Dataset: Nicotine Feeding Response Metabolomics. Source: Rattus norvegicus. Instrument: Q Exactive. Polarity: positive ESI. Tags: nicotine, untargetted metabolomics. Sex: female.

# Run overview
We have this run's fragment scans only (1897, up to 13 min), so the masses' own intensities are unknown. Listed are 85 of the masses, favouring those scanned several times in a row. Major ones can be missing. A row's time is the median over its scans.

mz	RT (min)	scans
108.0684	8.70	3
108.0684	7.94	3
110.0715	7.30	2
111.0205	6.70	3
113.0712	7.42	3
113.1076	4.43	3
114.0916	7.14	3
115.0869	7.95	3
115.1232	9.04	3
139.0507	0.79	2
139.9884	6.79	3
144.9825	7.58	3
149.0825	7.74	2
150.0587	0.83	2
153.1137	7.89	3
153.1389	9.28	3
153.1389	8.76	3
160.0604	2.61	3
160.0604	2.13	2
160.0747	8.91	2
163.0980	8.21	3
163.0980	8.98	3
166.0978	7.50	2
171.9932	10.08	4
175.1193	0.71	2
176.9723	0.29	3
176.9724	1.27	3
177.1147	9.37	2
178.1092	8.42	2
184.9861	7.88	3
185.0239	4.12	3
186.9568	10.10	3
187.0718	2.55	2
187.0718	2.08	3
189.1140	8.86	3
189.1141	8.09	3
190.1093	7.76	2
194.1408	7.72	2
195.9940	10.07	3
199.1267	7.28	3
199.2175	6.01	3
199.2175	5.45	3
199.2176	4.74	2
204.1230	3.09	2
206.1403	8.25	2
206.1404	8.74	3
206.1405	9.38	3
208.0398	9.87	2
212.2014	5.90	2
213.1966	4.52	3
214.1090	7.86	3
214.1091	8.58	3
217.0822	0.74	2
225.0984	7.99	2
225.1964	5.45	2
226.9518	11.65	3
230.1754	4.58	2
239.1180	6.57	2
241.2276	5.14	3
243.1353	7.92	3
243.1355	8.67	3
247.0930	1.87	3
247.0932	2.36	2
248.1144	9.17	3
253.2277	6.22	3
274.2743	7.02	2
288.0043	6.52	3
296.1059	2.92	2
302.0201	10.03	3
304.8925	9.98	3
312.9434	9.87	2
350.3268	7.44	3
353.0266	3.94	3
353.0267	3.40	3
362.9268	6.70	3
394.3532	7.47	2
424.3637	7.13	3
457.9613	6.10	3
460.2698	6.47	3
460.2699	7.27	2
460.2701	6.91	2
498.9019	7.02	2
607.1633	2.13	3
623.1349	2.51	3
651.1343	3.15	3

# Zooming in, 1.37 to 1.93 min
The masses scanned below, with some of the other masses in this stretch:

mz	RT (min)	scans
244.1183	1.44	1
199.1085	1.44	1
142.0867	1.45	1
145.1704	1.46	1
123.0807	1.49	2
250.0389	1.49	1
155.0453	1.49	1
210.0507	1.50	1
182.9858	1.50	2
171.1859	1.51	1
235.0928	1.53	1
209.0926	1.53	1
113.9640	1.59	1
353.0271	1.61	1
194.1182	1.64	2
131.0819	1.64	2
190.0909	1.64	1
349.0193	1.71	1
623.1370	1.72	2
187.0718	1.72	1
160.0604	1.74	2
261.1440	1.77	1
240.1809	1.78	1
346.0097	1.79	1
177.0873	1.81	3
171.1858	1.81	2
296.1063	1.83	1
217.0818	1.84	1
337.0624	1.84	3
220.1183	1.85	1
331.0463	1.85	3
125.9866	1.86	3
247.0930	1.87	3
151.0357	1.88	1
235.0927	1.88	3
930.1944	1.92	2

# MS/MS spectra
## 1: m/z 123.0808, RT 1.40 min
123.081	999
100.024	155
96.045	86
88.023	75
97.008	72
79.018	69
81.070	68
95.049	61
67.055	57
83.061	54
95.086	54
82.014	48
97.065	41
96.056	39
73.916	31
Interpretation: Likely formula C8H10O ([M+H]+, ion C8H11O+).

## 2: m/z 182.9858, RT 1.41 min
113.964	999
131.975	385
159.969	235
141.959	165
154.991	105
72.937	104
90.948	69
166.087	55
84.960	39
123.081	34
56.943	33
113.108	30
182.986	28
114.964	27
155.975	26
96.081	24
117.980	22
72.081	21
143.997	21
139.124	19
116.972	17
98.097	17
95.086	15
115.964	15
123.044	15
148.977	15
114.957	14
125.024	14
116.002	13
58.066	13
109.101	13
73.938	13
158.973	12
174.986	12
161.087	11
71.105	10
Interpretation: Likely inorganic or metal-containing ion. (p = 0.80)

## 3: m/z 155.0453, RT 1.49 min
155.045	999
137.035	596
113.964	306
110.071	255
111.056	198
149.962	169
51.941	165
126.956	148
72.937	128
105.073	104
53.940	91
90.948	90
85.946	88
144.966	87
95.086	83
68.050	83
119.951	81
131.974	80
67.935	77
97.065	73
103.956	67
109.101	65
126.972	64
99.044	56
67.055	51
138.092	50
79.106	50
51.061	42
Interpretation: Likely formula C6H6N2O3 ([M+H]+, ion C6H7N2O3+).

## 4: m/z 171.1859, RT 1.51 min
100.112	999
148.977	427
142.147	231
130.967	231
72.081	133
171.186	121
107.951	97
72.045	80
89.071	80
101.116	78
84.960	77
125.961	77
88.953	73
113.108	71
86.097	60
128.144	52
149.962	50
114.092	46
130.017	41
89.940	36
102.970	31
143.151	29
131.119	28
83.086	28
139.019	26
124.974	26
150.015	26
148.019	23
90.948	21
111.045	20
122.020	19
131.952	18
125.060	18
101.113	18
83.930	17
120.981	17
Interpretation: Likely formula C10H22N2 ([M+H]+, ion C10H23N2+). (p = 0.79).
Fragment ions:
  m/z 72.081 C4H10N+
  m/z 86.097 C5H12N+
  m/z 100.112 C6H14N+
  m/z 113.108 C6H13N2+
  m/z 128.144 C8H18N+
  m/z 171.186 C10H23N2+ (precursor)

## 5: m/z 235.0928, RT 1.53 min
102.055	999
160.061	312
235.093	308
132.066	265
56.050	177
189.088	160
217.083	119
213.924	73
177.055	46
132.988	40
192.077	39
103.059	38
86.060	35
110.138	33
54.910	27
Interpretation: Likely Ethylenediaminetriacetic acid, O=C(O)CNCCN(CC(=O)O)CC(=O)O (C8H14N2O6, [M+H]+). (p = 0.70). Class: Carboxylic acids and derivatives.
Fragment ions:
  m/z 56.050 C3H6N+
  m/z 102.055 C4H8NO2+ (piece *CCNCC(=O)O)
  m/z 132.066 C5H10NO3+
  m/z 160.061 C6H10NO4+ (piece *CCN(CC(=O)O)CC(=O)O)
  m/z 189.088 C7H13N2O4+
  m/z 217.083 C8H13N2O5+
  m/z 235.093 C8H15N2O6+ (precursor)
Structure candidates for C8H14N2O6 [M+H]+, most likely first:
  Ethylenediaminetriacetic acid, O=C(O)CNCCN(CC(=O)O)CC(=O)O 0.70
  none of these 0.30

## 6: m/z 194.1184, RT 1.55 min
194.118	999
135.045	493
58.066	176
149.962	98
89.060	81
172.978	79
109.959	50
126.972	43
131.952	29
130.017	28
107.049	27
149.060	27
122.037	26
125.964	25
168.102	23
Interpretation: Best ion formula, uncertain: C11H16NO2+. (p = 0.88).
Fragment ions:
  m/z 58.066 C3H8N+
  m/z 107.049 C7H7O+
  m/z 135.045 C8H7O2+
  m/z 149.060 C9H9O2+
  m/z 168.102 C9H14NO2+
  m/z 194.118 C11H16NO2+ (precursor)
Structure candidates for C11H16NO2 [M]+, most likely first:
  (4-carboxyphenyl)methyl-trimethylazanium, C[N+](C)(C)Cc1ccc(C(=O)O)cc1 0.26
  (3-carboxyphenyl)methyl-trimethylazanium, C[N+](C)(C)Cc1cccc(C(=O)O)c1 0.03
  none of these 0.71

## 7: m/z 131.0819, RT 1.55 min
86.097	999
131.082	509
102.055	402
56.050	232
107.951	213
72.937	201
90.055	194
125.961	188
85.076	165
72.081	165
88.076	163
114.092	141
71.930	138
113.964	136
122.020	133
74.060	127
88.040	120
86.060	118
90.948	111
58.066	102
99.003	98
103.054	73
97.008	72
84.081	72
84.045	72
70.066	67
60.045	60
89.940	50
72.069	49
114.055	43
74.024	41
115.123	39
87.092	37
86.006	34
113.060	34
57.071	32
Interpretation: Composition C5H11N2O2+; not identified further. This scan alone may not settle the call.

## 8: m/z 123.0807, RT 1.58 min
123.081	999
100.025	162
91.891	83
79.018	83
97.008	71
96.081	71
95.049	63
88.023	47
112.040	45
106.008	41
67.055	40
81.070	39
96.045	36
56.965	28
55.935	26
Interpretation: Likely formula C8H10O ([M+H]+, ion C8H11O+).

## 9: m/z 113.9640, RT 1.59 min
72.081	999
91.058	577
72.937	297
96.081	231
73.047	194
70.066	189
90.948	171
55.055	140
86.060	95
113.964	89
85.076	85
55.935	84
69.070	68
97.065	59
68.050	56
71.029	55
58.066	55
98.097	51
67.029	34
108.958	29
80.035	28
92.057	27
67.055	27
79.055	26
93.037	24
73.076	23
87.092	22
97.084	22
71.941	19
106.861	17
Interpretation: Reads as iron adduct ion (FeC2H4NO+). This scan alone may not settle the call. (p = 0.95)

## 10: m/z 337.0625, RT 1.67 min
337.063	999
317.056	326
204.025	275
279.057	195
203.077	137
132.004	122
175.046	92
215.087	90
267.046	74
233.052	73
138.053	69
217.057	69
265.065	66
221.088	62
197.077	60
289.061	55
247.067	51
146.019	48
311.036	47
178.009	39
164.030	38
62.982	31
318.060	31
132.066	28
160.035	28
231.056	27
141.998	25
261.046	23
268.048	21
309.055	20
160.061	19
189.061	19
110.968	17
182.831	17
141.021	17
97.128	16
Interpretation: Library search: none. No confident formula. Mass differences fit HF to 317.056. Fragments with one fitting formula: 132.066 C5H10NO3+.

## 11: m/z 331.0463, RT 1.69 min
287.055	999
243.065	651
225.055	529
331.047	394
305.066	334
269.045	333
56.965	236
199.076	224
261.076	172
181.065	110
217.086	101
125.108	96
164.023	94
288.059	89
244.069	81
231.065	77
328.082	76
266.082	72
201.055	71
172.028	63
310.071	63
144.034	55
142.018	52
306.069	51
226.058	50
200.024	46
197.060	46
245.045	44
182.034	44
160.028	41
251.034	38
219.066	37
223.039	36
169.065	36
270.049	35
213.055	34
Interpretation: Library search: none. Tentative formulas, best first: C16H11O8+ 0.26. Fragments with one fitting formula: 125.108 C7H13N2+.

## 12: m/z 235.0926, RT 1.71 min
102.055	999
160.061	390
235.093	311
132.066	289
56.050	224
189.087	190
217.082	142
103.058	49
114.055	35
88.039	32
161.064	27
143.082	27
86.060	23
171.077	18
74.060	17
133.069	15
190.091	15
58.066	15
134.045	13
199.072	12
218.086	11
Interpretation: Likely Ethylenediaminetriacetic acid, O=C(O)CNCCN(CC(=O)O)CC(=O)O (C8H14N2O6, [M+H]+). (p = 0.71).
Fragment ions:
  m/z 56.050 C3H6N+
  m/z 102.055 C4H8NO2+ (piece *CCNCC(=O)O)
  m/z 132.066 C5H10NO3+
  m/z 160.061 C6H10NO4+ (piece *CCN(CC(=O)O)CC(=O)O)
  m/z 189.087 C7H13N2O4+
  m/z 217.082 C8H13N2O5+
  m/z 235.093 C8H15N2O6+ (precursor)
Structure candidates for C8H14N2O6 [M+H]+, most likely first:
  Ethylenediaminetriacetic acid, O=C(O)CNCCN(CC(=O)O)CC(=O)O 0.71
  none of these 0.29

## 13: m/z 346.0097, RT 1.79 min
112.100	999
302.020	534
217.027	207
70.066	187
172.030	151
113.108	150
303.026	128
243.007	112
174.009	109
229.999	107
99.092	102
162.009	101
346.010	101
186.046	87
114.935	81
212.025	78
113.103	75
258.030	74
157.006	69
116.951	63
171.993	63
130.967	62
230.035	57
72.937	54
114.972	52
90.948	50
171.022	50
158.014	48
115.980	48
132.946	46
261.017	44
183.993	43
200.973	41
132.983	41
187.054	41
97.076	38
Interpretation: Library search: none. No confident formula. Mass differences fit CO2 to 302.020. Fragments with one fitting formula: 113.108 C6H13N2+, 99.092 C5H11N2+, 70.066 C4H8N+. Possible markers: 70.066 (proline immonium).

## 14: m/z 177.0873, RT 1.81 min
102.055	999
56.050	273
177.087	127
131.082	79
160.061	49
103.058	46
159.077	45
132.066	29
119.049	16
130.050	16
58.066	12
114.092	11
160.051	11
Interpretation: Likely Ethylenediaminediacetic acid, O=C(O)CNCCNCC(=O)O (C6H12N2O4, [M+H]+). (p = 0.72).
Fragment ions:
  m/z 56.050 C3H6N+
  m/z 102.055 C4H8NO2+ (piece *CCNCC(=O)O)
  m/z 131.082 C5H11N2O2+
  m/z 159.077 C6H11N2O3+
  m/z 160.061 C6H10NO4+
  m/z 177.087 C6H13N2O4+ (precursor)
Structure candidates for C6H12N2O4 [M+H]+, most likely first:
  Ethylenediaminediacetic acid, O=C(O)CNCCNCC(=O)O 0.72
  2-[2-aminoethyl(carboxymethyl)amino]acetic acid, NCCN(CC(=O)O)CC(=O)O 0.11
  none of these 0.17

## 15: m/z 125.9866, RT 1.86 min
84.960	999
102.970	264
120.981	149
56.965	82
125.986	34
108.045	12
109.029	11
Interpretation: Reads as calcium adduct ion (CaC3H4NO2+). (p = 0.65)

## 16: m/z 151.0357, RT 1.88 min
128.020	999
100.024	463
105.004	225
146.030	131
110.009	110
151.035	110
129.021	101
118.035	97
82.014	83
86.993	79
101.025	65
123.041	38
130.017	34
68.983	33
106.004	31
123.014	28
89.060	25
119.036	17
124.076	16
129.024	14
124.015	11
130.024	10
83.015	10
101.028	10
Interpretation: Reads as magnesium adduct ion (MgC5H7N2O2+). (p = 0.79)

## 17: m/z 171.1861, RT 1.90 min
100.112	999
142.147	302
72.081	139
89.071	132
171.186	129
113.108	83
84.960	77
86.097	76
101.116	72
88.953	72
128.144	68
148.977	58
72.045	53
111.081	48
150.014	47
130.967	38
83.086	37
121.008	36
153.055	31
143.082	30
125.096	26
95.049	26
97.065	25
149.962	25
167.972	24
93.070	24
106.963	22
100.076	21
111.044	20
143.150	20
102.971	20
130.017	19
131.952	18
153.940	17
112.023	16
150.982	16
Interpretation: Likely formula C10H22N2 ([M+H]+, ion C10H23N2+). (p = 0.86).
Fragment ions:
  m/z 72.081 C4H10N+
  m/z 86.097 C5H12N+
  m/z 100.112 C6H14N+
  m/z 113.108 C6H13N2+
  m/z 128.144 C8H18N+
  m/z 171.186 C10H23N2+ (precursor)
Structure candidates for C10H22N2 [M+H]+, most likely first:
  N,N,N',N'-tetraethylethene-1,2-diamine, CCN(C=CN(CC)CC)CC 0.15
  none of these 0.85

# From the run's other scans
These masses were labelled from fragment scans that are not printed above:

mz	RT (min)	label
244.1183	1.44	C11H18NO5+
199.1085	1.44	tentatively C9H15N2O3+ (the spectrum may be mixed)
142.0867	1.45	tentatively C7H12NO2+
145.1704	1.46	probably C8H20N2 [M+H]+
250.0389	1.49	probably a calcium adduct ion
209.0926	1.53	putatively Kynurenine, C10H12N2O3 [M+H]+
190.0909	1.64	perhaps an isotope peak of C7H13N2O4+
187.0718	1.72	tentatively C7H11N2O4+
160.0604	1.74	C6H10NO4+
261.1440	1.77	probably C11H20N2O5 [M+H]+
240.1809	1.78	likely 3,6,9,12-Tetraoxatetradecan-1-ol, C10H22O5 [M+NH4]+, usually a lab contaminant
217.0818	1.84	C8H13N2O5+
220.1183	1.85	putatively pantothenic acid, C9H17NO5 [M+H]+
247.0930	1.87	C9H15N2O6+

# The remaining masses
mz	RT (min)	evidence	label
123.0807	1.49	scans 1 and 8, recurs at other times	probably C8H10O [M+H]+ (perhaps background, or a peak's tail)
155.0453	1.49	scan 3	probably C6H6N2O3 [M+H]+
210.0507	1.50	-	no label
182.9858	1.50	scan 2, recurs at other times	probably an inorganic or metal-containing ion (perhaps background, or a peak's tail)
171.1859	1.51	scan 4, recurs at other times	probably C10H22N2 [M+H]+ (perhaps background, or a peak's tail)
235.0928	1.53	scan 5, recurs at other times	likely Ethylenediaminetriacetic acid, C8H14N2O6 [M+H]+ (perhaps background, or a peak's tail)
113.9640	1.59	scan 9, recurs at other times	probably an iron adduct ion (perhaps background, or a peak's tail)
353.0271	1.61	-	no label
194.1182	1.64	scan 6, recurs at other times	tentatively C11H16NO2+ (perhaps background, or a peak's tail)
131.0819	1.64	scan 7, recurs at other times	probably C5H11N2O2+ (perhaps background, or a peak's tail)
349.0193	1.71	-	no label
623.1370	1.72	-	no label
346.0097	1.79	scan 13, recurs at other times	no label (perhaps background, or a peak's tail)
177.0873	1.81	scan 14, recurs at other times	likely Ethylenediaminediacetic acid, C6H12N2O4 [M+H]+ (perhaps background, or a peak's tail)
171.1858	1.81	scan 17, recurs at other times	probably C10H22N2 [M+H]+ (perhaps background, or a peak's tail)
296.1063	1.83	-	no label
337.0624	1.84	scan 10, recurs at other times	no label (perhaps background, or a peak's tail)
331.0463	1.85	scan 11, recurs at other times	no label (perhaps background, or a peak's tail)
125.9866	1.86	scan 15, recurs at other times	probably a calcium adduct ion (perhaps background, or a peak's tail)
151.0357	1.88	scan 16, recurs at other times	probably a magnesium adduct ion (perhaps background, or a peak's tail)
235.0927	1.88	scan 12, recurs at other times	likely Ethylenediaminetriacetic acid, C8H14N2O6 [M+H]+ (perhaps background, or a peak's tail)
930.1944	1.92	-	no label